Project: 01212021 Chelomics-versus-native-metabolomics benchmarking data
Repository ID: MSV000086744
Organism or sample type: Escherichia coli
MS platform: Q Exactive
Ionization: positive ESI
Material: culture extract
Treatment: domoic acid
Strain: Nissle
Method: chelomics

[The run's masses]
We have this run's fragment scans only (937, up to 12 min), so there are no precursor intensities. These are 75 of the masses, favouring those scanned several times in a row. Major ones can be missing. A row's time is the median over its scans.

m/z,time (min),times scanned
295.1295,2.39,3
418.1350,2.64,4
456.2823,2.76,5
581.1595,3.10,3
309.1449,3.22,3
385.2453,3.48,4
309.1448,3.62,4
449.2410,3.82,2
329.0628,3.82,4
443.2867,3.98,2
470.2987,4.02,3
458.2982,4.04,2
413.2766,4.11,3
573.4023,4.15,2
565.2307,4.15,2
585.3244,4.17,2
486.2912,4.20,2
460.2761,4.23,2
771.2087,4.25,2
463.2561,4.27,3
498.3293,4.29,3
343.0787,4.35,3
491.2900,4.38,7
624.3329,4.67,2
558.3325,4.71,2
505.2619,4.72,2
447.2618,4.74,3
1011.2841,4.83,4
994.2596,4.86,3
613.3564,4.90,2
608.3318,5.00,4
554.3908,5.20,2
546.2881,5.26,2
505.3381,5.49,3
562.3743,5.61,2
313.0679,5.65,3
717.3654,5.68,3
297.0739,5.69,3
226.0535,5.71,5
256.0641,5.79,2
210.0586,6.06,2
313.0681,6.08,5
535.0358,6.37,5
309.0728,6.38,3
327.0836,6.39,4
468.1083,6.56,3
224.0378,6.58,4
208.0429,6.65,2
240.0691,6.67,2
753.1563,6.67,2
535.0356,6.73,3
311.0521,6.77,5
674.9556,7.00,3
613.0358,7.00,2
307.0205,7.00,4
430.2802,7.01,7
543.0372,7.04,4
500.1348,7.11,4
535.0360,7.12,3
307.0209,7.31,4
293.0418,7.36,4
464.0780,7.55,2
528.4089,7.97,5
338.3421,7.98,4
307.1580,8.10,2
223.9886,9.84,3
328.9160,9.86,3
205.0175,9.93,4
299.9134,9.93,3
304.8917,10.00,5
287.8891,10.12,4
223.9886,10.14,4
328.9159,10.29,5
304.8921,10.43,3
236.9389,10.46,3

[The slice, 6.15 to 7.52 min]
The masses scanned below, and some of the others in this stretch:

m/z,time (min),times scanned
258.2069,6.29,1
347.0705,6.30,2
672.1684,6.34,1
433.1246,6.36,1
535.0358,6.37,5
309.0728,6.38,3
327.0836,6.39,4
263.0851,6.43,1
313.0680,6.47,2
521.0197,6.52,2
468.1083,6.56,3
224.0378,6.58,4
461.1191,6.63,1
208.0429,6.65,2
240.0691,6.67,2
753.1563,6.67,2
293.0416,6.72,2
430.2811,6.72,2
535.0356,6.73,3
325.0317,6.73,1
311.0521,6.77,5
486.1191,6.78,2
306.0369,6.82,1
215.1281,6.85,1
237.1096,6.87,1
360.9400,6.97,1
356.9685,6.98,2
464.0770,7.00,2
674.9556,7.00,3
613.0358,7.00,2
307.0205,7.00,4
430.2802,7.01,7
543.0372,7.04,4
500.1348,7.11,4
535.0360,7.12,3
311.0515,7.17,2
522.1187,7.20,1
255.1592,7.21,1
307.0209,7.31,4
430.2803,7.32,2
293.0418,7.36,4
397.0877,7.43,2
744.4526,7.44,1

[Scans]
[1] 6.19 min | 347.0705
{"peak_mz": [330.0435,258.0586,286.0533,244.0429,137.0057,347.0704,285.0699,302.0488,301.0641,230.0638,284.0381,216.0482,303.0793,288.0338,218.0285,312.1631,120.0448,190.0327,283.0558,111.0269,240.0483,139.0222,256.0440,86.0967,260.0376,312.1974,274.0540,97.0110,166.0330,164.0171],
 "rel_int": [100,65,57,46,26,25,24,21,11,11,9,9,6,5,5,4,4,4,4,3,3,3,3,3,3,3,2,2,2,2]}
Ion formula C16H15N2O5S+; adduct and structure open.
Peaks:
347.0704 C16H15N2O5S+ precursor
330.0435 C16H12NO5S+ (NH3 lost)
303.0793 C15H15N2O3S+ (CO2 lost)
302.0488 C15H12NO4S+ (CH3NO lost)
301.0641 C15H13N2O3S+ (CH2O2 lost)
288.0338 C14H10NO4S+ (C2H5NO lost)
286.0533 C15H12NO3S+ (CH3NO2 lost)
285.0699 C15H13N2O2S+ (CH2O3 lost)
284.0381 C15H10NO3S+ (CH5NO2 lost)
258.0586 C14H12NO2S+ (C2H3NO3 lost)
244.0429 C13H10NO2S+
230.0638 C13H12NOS+
216.0482 C12H10NOS+
137.0057 C7H5OS+

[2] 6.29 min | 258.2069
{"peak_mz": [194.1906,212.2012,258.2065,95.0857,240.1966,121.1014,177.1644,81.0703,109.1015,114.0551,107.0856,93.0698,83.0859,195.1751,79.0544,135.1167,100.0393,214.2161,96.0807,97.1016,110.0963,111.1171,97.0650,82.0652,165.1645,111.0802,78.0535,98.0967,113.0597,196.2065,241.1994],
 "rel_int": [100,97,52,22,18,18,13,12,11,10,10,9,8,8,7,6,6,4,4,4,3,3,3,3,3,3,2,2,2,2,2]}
Ion C14H28NO3+, likely [M+H]+ of C14H27NO3; structure open.
Peaks:
258.2065 C14H28NO3+ precursor
240.1966 C14H26NO2+ (H2O lost)
214.2161 C13H28NO+ (CO2 lost)
212.2012 C13H26NO+ (CH2O2 lost)
195.1751 C13H23O+ (CH5NO2 lost)
194.1906 C13H24N+ (CH2O2 + H2O lost)
177.1644 C13H21+
135.1167 C10H15+
121.1014 C9H13+
114.0551 C5H8NO2+
109.1015 C8H13+
107.0856 C8H11+
100.0393 C4H6NO2+
95.0857 C7H11+
93.0698 C7H9+
83.0859 C6H11+
81.0703 C6H9+
79.0544 C6H7+
Structure candidates for C14H27NO3 [M+H]+, most likely first:
2-amino-3-oxotetradecanoic acid, CCCCCCCCCCCC(=O)C(N)C(=O)O: 0.13
something else: 0.87

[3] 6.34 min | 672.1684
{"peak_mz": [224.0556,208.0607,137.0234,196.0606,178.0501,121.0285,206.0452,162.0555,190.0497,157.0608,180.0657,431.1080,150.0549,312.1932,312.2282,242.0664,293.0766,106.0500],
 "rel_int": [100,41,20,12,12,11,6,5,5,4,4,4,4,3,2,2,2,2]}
Ion C30H30N3O15+, likely [M+H]+ of C30H29N3O15; structure open. Class: Carboxylic acids and derivatives.
Peaks:
224.0556 C10H10NO5+
208.0607 C10H10NO4+
206.0452 C10H8NO4+
196.0606 C9H10NO4+
190.0497 C10H8NO3+
178.0501 C9H8NO3+
162.0555 C9H8NO2+
137.0234 C7H5O3+
121.0285 C7H5O2+
Structure candidates for C30H29N3O15 [M+H]+, most likely first:
O=C(NC1COC(=O)C(NC(=O)c2cccc(O)c2O)COC(=O)C(NC(O)c2cccc(O)c2O)COC1=O)c1cccc(O)c1O: 0.10
O=C(NC(CO)C(=O)OCC(NC(=O)c1cccc(O)c1O)C(=O)OCC(NC(=O)c1cccc(O)c1O)C(=O)O)c1ccccc1O (in silico): 0.06
O=C(NC(COC(=O)C(CO)NC(=O)c1cccc(O)c1O)C(=O)OCC(NC(=O)c1cccc(O)c1O)C(=O)O)c1ccccc1O (in silico): 0.04
something else: 0.80

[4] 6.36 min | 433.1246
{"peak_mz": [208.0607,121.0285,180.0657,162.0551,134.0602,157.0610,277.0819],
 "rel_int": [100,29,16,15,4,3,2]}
Ion C20H21N2O9+, likely [M+H]+ of C20H20N2O9; structure open.
Peaks:
208.0607 C10H10NO4+
180.0657 C9H10NO3+
162.0551 C9H8NO2+
134.0602 C8H8NO+
121.0285 C7H5O2+
Structure candidates for C20H20N2O9 [M+H]+, most likely first:
O=C(NC(COC(=O)C(CO)NC(=O)c1ccccc1O)C(=O)O)c1ccccc1O (in silico): 0.20
something else: 0.80

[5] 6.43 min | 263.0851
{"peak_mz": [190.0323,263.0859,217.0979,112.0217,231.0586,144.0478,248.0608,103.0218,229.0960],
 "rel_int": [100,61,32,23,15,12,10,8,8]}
Ion formula C13H15N2O2S+; adduct and structure open.
Peaks:
263.0859 C13H15N2O2S+ precursor
231.0586 C12H11N2OS+ (CH4O lost)
217.0979 C12H13N2O2+ (CH2S lost)
190.0323 C10H8NOS+ (C3H7NO lost)
144.0478 C6H10NOS+
112.0217 C5H6NS+
103.0218 C4H7OS+

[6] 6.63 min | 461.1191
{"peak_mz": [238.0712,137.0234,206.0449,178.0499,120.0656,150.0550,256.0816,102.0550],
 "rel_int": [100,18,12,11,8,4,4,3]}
Ion C21H21N2O10+, likely [M+H]+ of C21H20N2O10; structure open.
Peaks:
256.0816 C11H14NO6+
238.0712 C11H12NO5+
206.0449 C10H8NO4+
178.0499 C9H8NO3+
150.0550 C8H8NO2+
137.0234 C7H5O3+
120.0656 C4H10NO3+
Structure candidates for C21H20N2O10 [M+H]+, most likely first:
C=C(NC(=O)c1cccc(O)c1O)C(=O)OCC(NC(=O)c1cccc(O)c1O)C(=O)OC: 0.46
O=C1CC(NC(=O)c2cccc(O)c2O)COC(=O)C(NC(=O)c2cccc(O)c2O)CO1 (in silico): 0.03
something else: 0.51

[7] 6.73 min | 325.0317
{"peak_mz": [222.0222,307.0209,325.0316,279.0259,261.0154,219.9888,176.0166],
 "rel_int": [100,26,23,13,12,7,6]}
Ion C13H13N2O4S2+, likely [M+H]+ of C13H12N2O4S2; structure open.
Peaks:
325.0316 C13H13N2O4S2+ precursor
307.0209 C13H11N2O3S2+ (H2O lost)
279.0259 C12H11N2O2S2+ (CH2O2 lost)
261.0154 C12H9N2OS2+ (CH2O2 + H2O lost)
222.0222 C10H8NO3S+
219.9888 C10H6NOS2+
176.0166 C9H6NOS+
Structure candidates for C13H12N2O4S2 [M+H]+, most likely first:
O=C(NC(CS)C(=O)O)c1csc(-c2ccccc2O)n1 (in silico): 0.18
something else: 0.82

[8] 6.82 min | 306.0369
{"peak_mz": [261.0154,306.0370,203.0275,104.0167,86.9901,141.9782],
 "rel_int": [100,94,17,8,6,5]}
Ion C13H12N3O2S2+, likely [M+H]+ of C13H11N3O2S2; structure open.
Peaks:
306.0370 C13H12N3O2S2+ precursor
261.0154 C12H9N2OS2+ (CH3NO lost)
203.0275 C10H7N2OS+
141.9782 C5H4NS2+
104.0167 C3H6NOS+
86.9901 C3H3OS+

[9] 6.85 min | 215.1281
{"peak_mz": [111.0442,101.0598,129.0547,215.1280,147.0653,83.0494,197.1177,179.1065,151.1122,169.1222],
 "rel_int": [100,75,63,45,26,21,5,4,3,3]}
Ion formula C11H19O4+; adduct and structure open.
Peaks:
215.1280 C11H19O4+ precursor
197.1177 C11H17O3+ (H2O lost)
147.0653 C6H11O4+ (C5H8 lost)
129.0547 C6H9O3+ (C5H10O lost)
111.0442 C6H7O2+
101.0598 C5H9O2+
83.0494 C5H7O+

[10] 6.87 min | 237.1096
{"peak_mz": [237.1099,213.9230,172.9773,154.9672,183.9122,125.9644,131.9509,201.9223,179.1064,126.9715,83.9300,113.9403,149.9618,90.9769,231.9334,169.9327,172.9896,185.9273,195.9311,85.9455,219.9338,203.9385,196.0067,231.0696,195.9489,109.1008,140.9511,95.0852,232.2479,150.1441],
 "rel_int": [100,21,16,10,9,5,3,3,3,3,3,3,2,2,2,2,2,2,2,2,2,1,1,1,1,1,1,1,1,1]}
Ion formula C11H18NaO4+; adduct and structure open. Another ion of the same compound would help confirm this.

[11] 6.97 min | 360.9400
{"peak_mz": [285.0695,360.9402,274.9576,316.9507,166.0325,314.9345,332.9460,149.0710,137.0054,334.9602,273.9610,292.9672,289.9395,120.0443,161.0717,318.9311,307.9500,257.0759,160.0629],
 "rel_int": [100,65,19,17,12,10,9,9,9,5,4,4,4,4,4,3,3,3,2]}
Losses from the precursor: CO2 to 316.9507, CH2O2 to 314.9345.

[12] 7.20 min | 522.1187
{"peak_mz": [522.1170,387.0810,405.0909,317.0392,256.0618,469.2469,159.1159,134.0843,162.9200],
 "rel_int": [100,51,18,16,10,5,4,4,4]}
Ion C21H29N3NaO5S3+, likely [M+Na]+ of C21H29N3O5S3; structure open.
Peaks:
522.1170 C21H29N3NaO5S3+ precursor
405.0909 C17H22N2NaO4S2+
387.0810 C17H20N2NaO3S2+
317.0392 C13H14N2NaO2S2+

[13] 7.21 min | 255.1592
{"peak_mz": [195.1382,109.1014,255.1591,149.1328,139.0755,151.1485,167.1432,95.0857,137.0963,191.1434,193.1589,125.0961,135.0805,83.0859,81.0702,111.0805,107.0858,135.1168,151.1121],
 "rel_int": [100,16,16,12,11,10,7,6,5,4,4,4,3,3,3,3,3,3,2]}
Ion formula C14H23O4+; adduct and structure open.
Peaks:
255.1591 C14H23O4+ precursor
195.1382 C12H19O2+ (C2H4O2 lost)
167.1432 C11H19O+ (C3H4O3 lost)
151.1485 C11H19+
149.1328 C11H17+
139.0755 C8H11O2+
137.0963 C9H13O+
109.1014 C8H13+
95.0857 C7H11+

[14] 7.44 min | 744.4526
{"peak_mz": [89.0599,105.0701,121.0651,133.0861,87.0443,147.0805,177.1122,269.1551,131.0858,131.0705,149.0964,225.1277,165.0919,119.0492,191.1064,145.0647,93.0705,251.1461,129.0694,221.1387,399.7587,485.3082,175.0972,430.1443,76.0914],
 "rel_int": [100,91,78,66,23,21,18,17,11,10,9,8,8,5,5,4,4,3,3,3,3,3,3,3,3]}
Ion C38H66NO13+, likely [M+NH4]+ of C38H62O13; structure open.
Peaks:
225.1277 C16H17O+
191.1064 C12H15O2+
177.1122 C8H17O4+
165.0919 C10H13O2+
149.0964 C10H13O+
147.0805 C10H11O+
145.0647 C10H9O+
133.0861 C6H13O3+
131.0858 C10H11+
131.0705 C6H11O3+
121.0651 C8H9O+
119.0492 C8H7O+
105.0701 C8H9+
89.0599 C4H9O2+
87.0443 C4H7O2+

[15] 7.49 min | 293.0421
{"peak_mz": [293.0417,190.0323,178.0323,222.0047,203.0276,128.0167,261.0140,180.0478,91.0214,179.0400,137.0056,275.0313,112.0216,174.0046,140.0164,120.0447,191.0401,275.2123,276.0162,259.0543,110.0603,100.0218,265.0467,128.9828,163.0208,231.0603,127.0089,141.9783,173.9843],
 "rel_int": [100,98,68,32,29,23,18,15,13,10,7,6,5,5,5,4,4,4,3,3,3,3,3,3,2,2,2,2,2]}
Ion C13H13N2O2S2+, likely [M+H]+ of C13H12N2O2S2; structure open.
Peaks:
293.0417 C13H13N2O2S2+ precursor
275.0313 C13H11N2OS2+ (H2O lost)
222.0047 C10H8NOS2+ (C3H5NO lost)
203.0276 C10H7N2OS+ (C3H6OS lost)
190.0323 C10H8NOS+
180.0478 C9H10NOS+
179.0400 C9H9NOS+•
178.0323 C9H8NOS+
174.0046 C6H8NOS2+
140.0164 C6H6NOS+
137.0056 C7H5OS+
128.0167 C5H6NOS+
120.0447 C7H6NO+
112.0216 C5H6NS+
91.0214 C3H7OS+
Structure candidates for C13H12N2O2S2 [M+H]+, most likely first:
O=CC1=CSC(C2CSC(c3ccccc3O)=N2)N1 (in silico): 0.15
something else: 0.85

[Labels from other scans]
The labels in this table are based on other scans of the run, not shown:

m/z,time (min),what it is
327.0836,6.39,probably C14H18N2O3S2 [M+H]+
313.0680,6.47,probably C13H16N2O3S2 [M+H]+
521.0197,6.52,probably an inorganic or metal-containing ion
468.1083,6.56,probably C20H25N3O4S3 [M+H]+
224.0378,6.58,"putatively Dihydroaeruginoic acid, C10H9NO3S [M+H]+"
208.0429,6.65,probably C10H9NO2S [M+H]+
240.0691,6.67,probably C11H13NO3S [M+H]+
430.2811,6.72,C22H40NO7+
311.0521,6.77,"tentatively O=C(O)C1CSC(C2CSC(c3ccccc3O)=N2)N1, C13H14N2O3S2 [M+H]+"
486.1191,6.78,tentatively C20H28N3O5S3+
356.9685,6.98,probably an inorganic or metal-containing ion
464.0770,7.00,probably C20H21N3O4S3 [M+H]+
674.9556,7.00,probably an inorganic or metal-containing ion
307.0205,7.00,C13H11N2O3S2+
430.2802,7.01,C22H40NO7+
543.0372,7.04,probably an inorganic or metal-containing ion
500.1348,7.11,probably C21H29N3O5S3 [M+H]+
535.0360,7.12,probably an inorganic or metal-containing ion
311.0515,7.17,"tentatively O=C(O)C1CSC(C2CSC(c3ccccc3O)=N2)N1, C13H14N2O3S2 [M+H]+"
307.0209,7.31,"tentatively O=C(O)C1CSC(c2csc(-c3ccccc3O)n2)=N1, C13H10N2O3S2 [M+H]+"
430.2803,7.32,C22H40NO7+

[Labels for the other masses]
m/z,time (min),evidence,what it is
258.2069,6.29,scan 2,probably C14H27NO3 [M+H]+
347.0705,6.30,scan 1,C16H15N2O5S+
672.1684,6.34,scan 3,probably C30H29N3O15 [M+H]+
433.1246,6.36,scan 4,probably C20H20N2O9 [M+H]+
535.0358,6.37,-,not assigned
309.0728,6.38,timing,probably [M+H-H2O]+ of the molecule that gives 327.0836 (C14H18N2O3S2)
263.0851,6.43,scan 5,C13H15N2O2S+
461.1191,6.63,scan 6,probably C21H20N2O10 [M+H]+
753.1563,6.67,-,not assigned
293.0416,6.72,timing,probably [M+H-H2O]+ of the molecule that gives 311.0521 (tentatively O=C(O)C1CSC(C2CSC(c3ccccc3O)=N2)N1)
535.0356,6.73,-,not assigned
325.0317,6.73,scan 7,probably C13H12N2O4S2 [M+H]+
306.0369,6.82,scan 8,probably C13H11N3O2S2 [M+H]+
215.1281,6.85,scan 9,C11H19O4+
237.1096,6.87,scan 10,probably C11H18NaO4+
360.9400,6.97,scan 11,not assigned
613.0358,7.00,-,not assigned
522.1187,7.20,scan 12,probably C21H29N3O5S3 [M+Na]+
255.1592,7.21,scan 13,C14H23O4+
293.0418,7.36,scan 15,probably C13H12N2O2S2 [M+H]+
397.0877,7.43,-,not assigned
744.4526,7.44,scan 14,"probably C38H62O13 [M+NH4]+, in a PEG-type series, so probably a contaminant"

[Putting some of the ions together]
- At 6.39 min, 2 masses probably come from one molecule, C14H18N2O3S2: 327.0836 [M+H]+ and 309.0728 [M+H-H2O]+.
- At 6.77 min, 2 masses probably come from one molecule, tentatively O=C(O)C1CSC(C2CSC(c3ccccc3O)=N2)N1 (C13H14N2O3S2): 311.0521 [M+H]+ and 293.0416 [M+H-H2O]+.